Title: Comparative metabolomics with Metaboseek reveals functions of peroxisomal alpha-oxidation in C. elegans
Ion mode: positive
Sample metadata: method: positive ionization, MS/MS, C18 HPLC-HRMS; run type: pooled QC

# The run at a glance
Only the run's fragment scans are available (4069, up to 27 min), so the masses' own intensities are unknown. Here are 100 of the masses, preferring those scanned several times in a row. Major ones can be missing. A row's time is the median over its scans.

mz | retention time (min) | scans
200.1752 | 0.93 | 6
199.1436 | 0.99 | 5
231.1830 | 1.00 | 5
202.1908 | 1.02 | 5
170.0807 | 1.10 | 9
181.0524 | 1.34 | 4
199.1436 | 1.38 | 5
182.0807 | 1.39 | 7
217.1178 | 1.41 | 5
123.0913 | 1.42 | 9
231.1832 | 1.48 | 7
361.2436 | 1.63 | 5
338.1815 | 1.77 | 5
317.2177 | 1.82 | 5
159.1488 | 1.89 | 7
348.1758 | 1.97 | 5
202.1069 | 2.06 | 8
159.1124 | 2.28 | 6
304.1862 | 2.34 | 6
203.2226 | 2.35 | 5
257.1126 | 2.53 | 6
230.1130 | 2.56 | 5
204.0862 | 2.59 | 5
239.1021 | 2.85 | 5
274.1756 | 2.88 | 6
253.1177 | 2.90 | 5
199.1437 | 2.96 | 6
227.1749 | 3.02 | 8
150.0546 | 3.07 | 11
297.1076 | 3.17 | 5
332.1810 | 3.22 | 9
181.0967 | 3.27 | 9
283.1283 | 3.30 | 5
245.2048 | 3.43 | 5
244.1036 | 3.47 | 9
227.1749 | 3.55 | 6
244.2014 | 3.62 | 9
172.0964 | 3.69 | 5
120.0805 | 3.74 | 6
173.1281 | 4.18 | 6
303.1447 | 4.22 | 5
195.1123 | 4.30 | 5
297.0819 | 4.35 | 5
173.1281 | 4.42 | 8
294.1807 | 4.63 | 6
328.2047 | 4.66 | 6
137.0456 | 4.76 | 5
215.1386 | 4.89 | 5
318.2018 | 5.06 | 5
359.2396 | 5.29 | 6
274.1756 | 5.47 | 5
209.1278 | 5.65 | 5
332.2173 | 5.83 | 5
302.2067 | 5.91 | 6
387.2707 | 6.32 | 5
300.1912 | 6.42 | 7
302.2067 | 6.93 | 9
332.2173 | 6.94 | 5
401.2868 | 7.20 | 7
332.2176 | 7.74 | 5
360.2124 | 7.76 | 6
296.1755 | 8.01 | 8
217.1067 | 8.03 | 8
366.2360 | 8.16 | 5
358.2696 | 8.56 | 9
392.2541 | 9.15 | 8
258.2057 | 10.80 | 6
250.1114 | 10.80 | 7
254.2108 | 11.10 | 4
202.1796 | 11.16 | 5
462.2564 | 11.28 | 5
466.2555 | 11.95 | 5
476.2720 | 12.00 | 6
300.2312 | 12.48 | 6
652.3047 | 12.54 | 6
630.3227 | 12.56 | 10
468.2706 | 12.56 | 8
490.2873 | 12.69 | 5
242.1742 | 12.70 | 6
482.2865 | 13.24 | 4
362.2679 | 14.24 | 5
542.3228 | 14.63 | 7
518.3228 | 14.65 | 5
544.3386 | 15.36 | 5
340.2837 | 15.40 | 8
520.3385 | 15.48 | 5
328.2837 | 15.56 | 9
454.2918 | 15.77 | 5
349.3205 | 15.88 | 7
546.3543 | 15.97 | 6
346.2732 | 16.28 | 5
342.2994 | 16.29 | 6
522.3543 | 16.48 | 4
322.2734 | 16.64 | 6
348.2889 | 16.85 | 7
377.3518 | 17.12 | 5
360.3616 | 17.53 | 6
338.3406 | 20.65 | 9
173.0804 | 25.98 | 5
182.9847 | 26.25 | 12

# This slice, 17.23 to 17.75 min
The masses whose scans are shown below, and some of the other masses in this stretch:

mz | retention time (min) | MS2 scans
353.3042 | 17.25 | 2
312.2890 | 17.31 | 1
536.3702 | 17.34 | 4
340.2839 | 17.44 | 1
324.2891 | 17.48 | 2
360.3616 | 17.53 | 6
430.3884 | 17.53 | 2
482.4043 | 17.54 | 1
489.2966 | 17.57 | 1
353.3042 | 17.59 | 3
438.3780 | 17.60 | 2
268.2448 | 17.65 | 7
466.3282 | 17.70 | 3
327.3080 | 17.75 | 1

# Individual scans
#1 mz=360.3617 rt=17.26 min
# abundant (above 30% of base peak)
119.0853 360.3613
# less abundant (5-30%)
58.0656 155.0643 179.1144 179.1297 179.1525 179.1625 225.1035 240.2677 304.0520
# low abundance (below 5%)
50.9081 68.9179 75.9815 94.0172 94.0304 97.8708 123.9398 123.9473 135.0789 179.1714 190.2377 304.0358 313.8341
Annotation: Peaks explained: 240.2677 C16H34N+, 119.0853 C9H11+. Composition C25H46N+; not identified further.

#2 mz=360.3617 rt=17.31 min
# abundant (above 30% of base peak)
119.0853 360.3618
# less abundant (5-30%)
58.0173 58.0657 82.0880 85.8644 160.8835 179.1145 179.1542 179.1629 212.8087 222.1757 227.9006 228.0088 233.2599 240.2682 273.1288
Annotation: Assigned product ions: 240.2682 C16H34N+, 119.0853 C9H11+, 58.0657 C3H8N+. Composition C25H46N+; not identified further.

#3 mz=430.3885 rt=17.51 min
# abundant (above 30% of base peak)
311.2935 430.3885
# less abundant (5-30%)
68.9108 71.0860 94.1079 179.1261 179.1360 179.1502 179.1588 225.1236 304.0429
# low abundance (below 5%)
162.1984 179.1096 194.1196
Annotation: Candidate ion formulas, none certain: C25H52NO4+, score 0.11.

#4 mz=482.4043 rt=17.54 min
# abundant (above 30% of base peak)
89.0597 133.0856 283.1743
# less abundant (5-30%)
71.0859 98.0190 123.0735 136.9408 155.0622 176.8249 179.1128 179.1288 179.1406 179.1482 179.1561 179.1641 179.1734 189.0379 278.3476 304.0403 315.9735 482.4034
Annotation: Tentative composition C25H56NO7+. The call may need more than this one scan.
Structure candidates for C25H52O7 [M+NH4]+, most likely first: CCCCCCCCCCCCCOCCOCCOCCOCCOCCOCCO 18%; CCCCCCCCCCCC(C)OCCOCCOCCOCCOCCOCCO (in silico) 7%; other 75%

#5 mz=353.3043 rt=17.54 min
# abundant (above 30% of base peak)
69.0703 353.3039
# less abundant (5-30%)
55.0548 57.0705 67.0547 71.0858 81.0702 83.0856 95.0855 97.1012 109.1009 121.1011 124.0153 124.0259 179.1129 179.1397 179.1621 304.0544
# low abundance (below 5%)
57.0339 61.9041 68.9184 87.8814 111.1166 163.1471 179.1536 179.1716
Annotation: Peaks explained: 95.0855 C7H11+, 83.0856 C6H11+, 81.0702 C6H9+, 69.0703 C5H9+. Probably MG 19:1, C22H42O4, as [M+H-H2O]+.

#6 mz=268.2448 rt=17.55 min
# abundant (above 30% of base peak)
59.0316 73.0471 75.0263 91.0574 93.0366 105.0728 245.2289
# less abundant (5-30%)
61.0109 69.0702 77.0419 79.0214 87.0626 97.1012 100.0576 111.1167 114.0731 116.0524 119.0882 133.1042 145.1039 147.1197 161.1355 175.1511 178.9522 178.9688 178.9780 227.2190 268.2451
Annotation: No annotation.

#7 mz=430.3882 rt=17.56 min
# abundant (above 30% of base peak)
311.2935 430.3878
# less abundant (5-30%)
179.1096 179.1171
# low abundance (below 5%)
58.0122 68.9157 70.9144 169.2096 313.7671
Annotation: Tentative composition C25H52NO4+.

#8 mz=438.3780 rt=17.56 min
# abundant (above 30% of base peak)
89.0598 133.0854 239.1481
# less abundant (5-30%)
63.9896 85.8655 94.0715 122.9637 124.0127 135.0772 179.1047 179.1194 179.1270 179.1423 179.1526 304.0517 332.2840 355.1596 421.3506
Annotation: Tentative composition C23H52NO6+. The call may need more than this one scan.
Structure candidates for C23H48O6 [M+NH4]+, most likely first: 2-[2-[2-[2-(2-tridecoxyethoxy)ethoxy]ethoxy]ethoxy]ethanol, CCCCCCCCCCCCCOCCOCCOCCOCCOCCO 10%; CCCCCCCCCCCC(C)OCCOCCOCCOCCOCCO (in silico) 6%; other 84%

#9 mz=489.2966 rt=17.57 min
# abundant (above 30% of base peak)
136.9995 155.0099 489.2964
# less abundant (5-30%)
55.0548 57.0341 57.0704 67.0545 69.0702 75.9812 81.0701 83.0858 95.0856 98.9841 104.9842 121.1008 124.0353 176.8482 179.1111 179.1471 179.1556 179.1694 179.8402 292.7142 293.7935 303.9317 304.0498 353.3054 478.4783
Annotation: Fragment formulas: 155.0099 C3H8O5P+, 136.9995 C3H6O4P+, 98.9841 H4O4P+. Tentative composition C25H46O7P+.

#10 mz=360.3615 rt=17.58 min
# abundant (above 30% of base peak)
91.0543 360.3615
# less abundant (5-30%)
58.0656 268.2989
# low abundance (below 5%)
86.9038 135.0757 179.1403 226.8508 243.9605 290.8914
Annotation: Assigned ions: 268.2989 C18H38N+, 91.0543 C7H7+, 58.0656 C3H8N+. [M]+ of C25H46N: Cetalkonium, CCCCCCCCCCCCCCCC[N+](C)(C)Cc1ccccc1, or an isomer much like it.

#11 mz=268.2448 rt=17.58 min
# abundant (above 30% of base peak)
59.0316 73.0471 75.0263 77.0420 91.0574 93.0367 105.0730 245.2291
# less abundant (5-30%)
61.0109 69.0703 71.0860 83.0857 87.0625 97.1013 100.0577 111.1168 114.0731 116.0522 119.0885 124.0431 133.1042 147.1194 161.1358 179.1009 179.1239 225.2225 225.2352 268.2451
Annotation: No confident match or formula.

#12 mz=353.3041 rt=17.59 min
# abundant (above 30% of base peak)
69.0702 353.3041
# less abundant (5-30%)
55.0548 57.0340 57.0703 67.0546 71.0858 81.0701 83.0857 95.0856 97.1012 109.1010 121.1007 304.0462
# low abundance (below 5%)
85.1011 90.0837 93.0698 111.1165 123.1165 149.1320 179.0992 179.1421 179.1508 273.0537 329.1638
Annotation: Fragments: 95.0856 C7H11+, 83.0857 C6H11+, 69.0702 C5H9+. Probably MG 19:1, C22H42O4, as [M+H-H2O]+.

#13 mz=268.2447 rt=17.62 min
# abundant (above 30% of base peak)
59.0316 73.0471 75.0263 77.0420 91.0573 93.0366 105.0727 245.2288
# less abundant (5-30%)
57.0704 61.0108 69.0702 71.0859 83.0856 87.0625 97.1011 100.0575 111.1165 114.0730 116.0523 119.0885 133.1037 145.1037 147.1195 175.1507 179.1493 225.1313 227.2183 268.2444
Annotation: Unknown.

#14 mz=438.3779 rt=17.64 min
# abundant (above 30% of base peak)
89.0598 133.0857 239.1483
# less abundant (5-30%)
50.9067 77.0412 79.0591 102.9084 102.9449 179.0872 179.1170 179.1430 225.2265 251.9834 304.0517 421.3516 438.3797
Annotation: Precursor loses NH3 to 421.3516. Fragments: 421.3516 C23H49O6+, 239.1483 C10H23O6+. C23H52NO6+; most likely C23H48O6 as [M+NH4]+. No structure assigned. Class: Organooxygen compounds.
Structure candidates for C23H48O6 [M+NH4]+, most likely first: 2-[2-[2-[2-(2-tridecoxyethoxy)ethoxy]ethoxy]ethoxy]ethanol, CCCCCCCCCCCCCOCCOCCOCCOCCOCCO 15%; CCCCCCCCCCCC(C)OCCOCCOCCOCCOCCO (in silico) 5%; other 80%

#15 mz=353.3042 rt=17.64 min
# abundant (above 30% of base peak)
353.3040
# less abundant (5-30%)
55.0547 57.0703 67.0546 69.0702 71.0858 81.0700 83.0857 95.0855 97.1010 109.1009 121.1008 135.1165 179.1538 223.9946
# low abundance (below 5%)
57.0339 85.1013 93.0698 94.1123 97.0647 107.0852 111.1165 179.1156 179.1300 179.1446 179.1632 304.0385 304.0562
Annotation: Fragment formulas: 83.0857 C6H11+, 69.0702 C5H9+. Probably MG 19:1, C22H42O4, as [M+H-H2O]+.

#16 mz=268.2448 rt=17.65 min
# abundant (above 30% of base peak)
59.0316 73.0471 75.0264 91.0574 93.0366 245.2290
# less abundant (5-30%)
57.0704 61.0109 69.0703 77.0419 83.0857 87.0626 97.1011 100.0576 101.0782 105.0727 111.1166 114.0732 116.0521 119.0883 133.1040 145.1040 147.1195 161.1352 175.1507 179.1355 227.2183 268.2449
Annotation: No confident match or formula.

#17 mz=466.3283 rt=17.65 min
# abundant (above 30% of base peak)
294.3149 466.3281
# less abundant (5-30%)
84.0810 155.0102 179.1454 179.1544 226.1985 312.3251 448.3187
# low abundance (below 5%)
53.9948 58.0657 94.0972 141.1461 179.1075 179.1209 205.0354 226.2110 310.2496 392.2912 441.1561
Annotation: Assigned ions: 448.3187 C23H47NO5P+, 312.3251 C20H42NO+, 294.3149 C20H40N+. C23H49NO6P+; most likely C23H48NO6P as [M+H]+. No structure assigned.

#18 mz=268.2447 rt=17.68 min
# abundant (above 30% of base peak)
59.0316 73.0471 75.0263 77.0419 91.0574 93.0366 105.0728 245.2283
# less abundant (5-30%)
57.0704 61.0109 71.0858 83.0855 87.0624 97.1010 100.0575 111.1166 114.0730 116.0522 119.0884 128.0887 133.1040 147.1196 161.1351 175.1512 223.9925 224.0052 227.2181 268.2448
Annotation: No confident match or formula.

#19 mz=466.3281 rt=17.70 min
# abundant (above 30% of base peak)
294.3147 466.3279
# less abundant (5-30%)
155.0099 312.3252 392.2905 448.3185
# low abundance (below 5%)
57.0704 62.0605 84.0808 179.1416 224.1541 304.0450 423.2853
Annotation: Peaks explained: 448.3185 C23H47NO5P+, 392.2905 C20H43NO4P+, 312.3252 C20H42NO+, 294.3147 C20H40N+, 155.0099 C3H8O5P+, 84.0808 C5H10N+. C23H49NO6P+; most likely C23H48NO6P as [M+H]+. No structure assigned. Class: Glycerophospholipids.

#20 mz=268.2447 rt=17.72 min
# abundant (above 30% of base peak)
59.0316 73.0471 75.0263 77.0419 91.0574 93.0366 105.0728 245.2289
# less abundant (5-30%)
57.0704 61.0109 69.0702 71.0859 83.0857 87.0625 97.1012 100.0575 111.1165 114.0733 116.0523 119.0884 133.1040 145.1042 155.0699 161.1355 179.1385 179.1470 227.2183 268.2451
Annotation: No confident match or formula.

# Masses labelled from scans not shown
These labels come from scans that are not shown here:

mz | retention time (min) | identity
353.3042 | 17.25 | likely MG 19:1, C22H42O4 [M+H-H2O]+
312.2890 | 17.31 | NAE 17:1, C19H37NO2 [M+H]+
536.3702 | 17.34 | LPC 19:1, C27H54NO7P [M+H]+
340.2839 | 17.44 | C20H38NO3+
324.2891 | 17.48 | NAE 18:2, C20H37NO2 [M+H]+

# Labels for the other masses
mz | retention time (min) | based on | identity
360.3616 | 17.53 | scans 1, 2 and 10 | Cetalkonium or an isomer, C25H46N [M]+, usually a lab contaminant
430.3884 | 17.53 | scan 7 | tentatively C25H52NO4+
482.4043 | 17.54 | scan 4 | tentatively C25H56NO7+
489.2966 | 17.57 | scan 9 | tentatively C25H46O7P+
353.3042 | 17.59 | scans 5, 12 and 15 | likely MG 19:1, C22H42O4 [M+H-H2O]+
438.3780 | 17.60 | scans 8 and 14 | probably C23H48O6 [M+NH4]+
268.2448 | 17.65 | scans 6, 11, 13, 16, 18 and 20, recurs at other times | unlabelled (perhaps background, or a peak's tail)
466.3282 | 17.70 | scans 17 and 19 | probably C23H48NO6P [M+H]+
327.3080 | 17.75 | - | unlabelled